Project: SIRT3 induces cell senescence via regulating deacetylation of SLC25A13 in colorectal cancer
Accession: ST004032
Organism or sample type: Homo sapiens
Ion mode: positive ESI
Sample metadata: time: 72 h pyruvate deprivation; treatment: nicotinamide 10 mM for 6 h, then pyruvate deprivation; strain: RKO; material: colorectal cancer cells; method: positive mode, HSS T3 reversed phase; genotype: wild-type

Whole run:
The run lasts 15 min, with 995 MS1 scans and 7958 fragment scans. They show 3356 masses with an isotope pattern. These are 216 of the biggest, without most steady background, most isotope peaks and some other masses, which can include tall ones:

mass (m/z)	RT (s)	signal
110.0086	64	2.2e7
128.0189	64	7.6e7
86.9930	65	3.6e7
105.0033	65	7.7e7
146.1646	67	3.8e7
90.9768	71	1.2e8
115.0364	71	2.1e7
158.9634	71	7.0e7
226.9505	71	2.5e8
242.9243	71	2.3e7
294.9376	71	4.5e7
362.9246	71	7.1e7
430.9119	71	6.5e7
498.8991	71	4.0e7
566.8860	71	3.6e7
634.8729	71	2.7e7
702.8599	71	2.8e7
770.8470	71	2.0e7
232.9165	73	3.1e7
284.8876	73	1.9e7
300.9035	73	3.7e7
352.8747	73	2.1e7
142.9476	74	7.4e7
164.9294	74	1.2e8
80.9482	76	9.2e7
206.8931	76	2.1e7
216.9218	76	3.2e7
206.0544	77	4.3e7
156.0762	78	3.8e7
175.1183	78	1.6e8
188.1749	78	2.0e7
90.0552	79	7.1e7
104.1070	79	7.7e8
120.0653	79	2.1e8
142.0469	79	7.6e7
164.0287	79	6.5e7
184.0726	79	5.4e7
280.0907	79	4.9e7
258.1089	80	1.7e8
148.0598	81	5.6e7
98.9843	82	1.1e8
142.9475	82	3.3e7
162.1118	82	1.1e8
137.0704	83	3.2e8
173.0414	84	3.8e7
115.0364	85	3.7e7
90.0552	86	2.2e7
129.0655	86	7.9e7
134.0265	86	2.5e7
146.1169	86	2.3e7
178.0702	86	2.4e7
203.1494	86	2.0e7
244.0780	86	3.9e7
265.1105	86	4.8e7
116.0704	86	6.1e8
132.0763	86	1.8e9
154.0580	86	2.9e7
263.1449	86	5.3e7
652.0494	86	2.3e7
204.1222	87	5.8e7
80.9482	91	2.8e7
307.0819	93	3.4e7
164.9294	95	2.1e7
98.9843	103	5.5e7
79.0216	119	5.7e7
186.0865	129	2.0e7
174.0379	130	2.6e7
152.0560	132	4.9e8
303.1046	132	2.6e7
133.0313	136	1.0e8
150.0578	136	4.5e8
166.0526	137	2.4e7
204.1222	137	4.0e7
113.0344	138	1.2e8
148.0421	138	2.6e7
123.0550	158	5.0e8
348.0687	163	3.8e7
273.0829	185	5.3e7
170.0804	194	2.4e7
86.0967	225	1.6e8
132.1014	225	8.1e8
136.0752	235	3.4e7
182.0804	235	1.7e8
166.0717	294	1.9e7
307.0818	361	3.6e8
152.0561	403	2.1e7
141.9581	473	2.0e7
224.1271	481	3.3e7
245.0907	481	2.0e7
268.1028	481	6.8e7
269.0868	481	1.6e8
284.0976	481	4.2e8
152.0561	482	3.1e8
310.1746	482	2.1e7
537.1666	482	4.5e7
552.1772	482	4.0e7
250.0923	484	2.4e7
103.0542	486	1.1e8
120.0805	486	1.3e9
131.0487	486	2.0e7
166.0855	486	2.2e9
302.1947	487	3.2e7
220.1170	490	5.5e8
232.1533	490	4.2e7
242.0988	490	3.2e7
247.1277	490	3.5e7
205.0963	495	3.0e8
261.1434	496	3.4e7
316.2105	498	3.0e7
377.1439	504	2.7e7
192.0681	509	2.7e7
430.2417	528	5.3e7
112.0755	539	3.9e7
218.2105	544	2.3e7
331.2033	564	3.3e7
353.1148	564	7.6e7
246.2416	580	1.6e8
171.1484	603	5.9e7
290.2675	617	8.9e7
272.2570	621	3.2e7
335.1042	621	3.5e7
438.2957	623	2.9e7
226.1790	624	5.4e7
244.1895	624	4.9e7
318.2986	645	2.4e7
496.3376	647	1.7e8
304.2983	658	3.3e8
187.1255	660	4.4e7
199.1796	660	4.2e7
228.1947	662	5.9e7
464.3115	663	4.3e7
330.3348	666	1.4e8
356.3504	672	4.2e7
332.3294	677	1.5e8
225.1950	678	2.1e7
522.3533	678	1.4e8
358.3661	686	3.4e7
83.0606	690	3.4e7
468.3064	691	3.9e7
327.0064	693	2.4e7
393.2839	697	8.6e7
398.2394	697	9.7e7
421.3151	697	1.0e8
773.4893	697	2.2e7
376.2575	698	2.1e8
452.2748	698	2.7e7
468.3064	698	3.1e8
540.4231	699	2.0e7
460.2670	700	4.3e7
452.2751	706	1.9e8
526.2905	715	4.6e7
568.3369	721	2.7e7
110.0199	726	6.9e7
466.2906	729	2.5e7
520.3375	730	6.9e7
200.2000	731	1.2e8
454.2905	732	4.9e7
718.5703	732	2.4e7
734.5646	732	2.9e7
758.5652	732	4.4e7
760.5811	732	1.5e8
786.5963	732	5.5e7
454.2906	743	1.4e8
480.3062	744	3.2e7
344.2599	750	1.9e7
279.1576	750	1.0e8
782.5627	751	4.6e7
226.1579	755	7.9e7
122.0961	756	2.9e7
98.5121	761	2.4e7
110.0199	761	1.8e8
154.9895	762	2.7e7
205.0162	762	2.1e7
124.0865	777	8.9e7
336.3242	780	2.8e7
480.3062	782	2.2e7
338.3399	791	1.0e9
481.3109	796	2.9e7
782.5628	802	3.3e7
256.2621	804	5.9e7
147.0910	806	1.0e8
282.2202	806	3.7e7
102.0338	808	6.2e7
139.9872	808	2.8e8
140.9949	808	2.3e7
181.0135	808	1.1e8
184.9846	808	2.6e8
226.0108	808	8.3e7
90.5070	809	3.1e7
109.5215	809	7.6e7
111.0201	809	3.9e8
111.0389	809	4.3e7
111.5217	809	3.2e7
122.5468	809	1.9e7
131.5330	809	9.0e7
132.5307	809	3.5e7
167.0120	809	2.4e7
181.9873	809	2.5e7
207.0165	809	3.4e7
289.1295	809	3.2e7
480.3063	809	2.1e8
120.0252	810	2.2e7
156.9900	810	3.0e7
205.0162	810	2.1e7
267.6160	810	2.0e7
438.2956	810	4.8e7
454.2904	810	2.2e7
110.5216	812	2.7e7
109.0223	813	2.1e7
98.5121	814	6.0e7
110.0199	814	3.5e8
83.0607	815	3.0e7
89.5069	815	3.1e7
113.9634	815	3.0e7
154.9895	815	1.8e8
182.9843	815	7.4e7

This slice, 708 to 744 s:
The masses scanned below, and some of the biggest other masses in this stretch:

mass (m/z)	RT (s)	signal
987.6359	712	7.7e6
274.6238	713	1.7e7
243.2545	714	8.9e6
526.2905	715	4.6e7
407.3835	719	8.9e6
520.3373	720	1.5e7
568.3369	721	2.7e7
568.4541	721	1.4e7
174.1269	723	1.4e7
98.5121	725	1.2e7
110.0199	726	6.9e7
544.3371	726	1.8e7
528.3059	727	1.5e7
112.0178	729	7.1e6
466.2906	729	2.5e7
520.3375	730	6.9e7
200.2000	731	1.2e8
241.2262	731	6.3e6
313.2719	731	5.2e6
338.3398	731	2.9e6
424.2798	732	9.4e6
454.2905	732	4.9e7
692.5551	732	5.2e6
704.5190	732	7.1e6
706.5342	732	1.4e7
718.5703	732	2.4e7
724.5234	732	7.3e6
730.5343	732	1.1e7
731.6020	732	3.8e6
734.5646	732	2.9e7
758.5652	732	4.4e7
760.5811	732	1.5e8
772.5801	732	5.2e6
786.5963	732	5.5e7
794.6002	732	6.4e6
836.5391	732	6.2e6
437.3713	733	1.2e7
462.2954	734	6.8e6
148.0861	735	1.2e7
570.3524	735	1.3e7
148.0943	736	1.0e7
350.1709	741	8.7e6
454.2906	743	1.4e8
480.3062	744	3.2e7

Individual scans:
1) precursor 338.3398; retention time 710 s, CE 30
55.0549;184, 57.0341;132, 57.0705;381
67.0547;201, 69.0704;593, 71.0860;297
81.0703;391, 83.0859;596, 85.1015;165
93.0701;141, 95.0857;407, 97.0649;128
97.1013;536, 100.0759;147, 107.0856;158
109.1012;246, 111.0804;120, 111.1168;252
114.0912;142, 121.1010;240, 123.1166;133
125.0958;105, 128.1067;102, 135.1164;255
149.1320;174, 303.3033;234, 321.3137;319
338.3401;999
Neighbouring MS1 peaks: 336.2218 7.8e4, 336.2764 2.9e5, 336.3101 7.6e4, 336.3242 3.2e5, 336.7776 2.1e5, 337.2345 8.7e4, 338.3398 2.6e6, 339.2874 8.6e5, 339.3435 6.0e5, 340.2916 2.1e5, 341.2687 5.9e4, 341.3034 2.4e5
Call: Neutral losses: NH3 to 321.3137, H2O + NH3 to 303.3033. C22H44NO+; most likely C22H43NO as [M+H]+. No structure assigned. Estimated probability 0.94. Class: Fatty Acyls.

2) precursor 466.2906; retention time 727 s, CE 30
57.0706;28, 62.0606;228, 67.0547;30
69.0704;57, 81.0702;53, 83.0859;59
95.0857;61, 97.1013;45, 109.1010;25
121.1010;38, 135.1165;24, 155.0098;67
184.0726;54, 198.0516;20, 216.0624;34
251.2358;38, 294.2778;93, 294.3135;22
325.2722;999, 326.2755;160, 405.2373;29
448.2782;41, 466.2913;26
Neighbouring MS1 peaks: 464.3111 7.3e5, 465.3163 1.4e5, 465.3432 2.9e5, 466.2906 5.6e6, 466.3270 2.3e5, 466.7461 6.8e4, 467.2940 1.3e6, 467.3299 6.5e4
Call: Neutral losses: C2H8NO4P to 325.2722. Ion formula C22H45NO7P+; adduct and structure open.

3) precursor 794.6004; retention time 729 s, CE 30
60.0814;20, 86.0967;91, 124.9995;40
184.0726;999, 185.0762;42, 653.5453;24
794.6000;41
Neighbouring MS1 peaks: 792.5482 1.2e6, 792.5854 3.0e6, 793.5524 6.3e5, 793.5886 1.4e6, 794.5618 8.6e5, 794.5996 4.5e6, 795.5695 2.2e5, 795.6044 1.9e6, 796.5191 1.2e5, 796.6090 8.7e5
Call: Lipid: PC O-38:5 (C46H84NO7P, [M+H]+).

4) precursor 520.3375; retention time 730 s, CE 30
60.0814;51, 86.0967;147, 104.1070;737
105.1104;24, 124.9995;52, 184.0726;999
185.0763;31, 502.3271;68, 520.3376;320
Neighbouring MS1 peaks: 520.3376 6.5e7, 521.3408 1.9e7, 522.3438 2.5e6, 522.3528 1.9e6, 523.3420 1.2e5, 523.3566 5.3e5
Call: Fragments are those of a lysophosphatidylcholine. Mass fits LPC 18:2, C26H50NO7P, as [M+H]+.

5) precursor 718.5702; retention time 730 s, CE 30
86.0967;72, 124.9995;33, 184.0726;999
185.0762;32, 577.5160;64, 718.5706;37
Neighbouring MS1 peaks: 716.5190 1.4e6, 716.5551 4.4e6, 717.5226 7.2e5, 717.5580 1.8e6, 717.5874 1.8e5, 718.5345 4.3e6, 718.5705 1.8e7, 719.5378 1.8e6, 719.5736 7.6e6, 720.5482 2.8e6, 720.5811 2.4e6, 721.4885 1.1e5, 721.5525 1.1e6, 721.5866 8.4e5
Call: ether phosphatidylcholine; PC O-32:1; C40H80NO7P; [M+H]+. Sum composition; the individual chains are not resolved.

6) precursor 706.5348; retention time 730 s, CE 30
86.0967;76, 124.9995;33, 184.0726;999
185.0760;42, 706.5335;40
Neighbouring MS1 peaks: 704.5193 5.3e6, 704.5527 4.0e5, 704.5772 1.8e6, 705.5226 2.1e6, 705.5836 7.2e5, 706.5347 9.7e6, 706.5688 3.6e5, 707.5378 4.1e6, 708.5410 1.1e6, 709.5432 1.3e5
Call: PC 30:0, C38H76NO8P, [M+H]+; phosphatidylcholine by its class-specific fragments.

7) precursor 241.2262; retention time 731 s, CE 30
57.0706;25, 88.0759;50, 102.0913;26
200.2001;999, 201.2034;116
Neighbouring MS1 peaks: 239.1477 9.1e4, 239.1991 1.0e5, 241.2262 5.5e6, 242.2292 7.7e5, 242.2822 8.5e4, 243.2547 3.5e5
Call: Ion formula C14H29N2O+; adduct and structure open. Estimated probability 0.95.

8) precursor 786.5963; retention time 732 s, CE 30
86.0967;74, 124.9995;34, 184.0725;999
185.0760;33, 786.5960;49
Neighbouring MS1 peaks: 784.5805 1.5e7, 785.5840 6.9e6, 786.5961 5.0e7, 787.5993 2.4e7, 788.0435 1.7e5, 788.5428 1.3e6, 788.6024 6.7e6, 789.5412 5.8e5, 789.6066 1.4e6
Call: Level 3: PC 36:2 | C44H84NO8P | [M+H]+. Only the total of carbons and double bonds is known.

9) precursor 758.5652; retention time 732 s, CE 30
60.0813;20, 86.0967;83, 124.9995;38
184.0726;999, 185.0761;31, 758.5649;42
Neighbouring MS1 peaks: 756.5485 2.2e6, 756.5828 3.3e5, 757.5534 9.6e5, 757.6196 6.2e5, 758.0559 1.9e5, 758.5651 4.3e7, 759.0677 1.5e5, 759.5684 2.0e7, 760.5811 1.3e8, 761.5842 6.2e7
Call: Lipid: PC 34:2 (C42H80NO8P, [M+H]+). Only the total of carbons and double bonds is known.

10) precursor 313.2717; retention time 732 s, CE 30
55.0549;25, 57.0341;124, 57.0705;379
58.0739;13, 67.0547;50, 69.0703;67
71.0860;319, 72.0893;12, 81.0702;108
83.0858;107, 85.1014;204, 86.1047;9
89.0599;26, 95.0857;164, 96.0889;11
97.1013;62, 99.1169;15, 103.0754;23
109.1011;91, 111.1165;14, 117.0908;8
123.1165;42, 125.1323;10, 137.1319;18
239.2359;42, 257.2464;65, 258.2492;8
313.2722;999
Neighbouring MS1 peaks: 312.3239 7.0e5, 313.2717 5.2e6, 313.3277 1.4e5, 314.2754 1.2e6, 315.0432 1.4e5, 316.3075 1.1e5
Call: Ion formula C19H37O3+; adduct and structure open. Estimated probability 1.00. Class: Glycerolipids. May be an in-source fragment.

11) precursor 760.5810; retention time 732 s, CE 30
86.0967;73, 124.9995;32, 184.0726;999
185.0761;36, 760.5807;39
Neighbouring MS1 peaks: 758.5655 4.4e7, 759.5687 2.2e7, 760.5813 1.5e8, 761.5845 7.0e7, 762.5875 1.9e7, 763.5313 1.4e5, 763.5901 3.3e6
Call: Level 3: PC 34:1 | C42H82NO8P | [M+H]+. Only the total of carbons and double bonds is known.

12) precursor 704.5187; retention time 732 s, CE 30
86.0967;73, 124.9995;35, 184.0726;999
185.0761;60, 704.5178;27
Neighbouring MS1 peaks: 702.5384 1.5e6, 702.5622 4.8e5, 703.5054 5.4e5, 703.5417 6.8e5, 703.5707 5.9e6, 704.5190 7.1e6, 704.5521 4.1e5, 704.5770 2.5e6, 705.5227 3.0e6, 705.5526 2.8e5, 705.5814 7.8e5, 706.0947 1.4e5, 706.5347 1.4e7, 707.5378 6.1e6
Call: Lipid: PC 30:1 (C38H74NO8P, [M+H]+). Sum composition; the individual chains are not resolved.

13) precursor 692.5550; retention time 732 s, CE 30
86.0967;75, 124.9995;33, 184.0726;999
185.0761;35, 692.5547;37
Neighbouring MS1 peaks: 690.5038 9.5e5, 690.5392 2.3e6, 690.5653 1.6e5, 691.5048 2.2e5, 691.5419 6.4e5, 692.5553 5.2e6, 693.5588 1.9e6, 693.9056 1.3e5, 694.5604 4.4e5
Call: Lipid: PC O-30:0 (C38H78NO7P, [M+H]+). Sum composition; the individual chains are not resolved.

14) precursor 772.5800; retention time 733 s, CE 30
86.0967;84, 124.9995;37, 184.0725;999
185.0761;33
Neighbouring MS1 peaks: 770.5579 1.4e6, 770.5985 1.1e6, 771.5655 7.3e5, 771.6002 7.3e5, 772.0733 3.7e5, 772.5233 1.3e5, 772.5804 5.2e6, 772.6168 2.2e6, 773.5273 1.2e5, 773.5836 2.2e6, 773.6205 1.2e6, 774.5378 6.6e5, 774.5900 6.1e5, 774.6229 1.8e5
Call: Ion formula C43H83NO8P+; adduct and structure open. Estimated probability 1.00. Class: Glycerophospholipids.

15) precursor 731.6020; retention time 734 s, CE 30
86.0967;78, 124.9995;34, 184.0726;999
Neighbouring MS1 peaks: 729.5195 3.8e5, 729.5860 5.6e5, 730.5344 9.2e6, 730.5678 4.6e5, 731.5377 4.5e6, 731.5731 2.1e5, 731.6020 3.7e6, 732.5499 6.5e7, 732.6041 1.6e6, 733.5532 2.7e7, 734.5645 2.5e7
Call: Ion formula C41H84N2O6P+; adduct and structure open. Estimated probability 1.00.

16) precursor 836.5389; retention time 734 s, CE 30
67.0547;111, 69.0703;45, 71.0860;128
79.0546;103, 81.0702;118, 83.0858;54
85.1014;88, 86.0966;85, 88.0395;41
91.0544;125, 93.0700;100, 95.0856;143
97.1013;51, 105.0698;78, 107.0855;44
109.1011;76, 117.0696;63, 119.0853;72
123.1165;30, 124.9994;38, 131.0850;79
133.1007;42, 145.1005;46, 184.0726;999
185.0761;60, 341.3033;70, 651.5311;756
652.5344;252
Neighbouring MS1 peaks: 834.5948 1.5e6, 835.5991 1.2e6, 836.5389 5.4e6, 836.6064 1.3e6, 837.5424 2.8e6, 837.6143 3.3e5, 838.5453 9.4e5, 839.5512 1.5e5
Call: PS 40:6, C46H78NO10P, [M+H]+; phosphatidylserine by its class-specific fragments.

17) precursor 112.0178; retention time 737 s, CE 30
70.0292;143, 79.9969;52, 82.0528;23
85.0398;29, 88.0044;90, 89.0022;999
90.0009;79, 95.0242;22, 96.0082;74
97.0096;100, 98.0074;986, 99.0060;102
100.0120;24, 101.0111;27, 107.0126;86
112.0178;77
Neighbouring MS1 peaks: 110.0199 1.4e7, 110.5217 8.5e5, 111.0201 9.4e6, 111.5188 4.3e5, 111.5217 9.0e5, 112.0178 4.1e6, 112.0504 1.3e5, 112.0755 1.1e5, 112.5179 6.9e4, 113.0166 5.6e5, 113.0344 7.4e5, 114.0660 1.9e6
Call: No confident formula. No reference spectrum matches.

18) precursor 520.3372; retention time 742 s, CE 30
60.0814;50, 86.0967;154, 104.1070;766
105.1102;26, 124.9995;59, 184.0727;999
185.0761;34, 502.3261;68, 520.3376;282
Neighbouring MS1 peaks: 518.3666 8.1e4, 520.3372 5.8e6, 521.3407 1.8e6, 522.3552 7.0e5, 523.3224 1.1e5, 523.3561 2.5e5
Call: LPC 18:2, C26H50NO7P, [M+H]+; lysophosphatidylcholine by its class-specific fragments.

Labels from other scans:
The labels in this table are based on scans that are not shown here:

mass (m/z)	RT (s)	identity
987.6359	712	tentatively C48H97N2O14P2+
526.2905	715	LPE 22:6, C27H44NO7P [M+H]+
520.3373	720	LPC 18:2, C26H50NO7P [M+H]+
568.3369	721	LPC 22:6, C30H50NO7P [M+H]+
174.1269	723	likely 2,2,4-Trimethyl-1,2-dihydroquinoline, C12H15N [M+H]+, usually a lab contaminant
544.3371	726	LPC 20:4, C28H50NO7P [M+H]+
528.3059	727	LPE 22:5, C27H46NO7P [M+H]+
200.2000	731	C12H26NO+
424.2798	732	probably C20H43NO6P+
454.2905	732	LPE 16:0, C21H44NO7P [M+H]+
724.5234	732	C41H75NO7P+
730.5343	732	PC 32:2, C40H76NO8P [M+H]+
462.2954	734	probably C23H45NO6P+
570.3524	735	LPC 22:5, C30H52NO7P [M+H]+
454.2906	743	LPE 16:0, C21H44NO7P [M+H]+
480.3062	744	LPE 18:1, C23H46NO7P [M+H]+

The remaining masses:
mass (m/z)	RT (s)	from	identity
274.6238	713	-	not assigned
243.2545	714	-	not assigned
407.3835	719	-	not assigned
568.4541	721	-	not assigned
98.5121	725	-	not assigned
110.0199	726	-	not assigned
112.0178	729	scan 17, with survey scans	probably an isotope peak of 110.0199
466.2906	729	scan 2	probably C22H45NO7P+
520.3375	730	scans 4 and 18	LPC 18:2, C26H50NO7P [M+H]+
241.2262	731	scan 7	C14H29N2O+
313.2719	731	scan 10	C19H37O3+
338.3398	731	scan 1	probably C22H43NO [M+H]+
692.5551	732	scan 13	PC O-30:0, C38H78NO7P [M+H]+
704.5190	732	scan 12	PC 30:1, C38H74NO8P [M+H]+
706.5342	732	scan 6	PC 30:0, C38H76NO8P [M+H]+
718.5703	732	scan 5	PC O-32:1, C40H80NO7P [M+H]+
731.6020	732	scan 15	C41H84N2O6P+
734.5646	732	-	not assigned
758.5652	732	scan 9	PC 34:2, C42H80NO8P [M+H]+
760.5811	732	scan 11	PC 34:1, C42H82NO8P [M+H]+
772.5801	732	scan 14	C43H83NO8P+
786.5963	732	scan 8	PC 36:2, C44H84NO8P [M+H]+
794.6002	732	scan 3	PC O-38:5, C46H84NO7P [M+H]+
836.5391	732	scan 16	PS 40:6, C46H78NO10P [M+H]+
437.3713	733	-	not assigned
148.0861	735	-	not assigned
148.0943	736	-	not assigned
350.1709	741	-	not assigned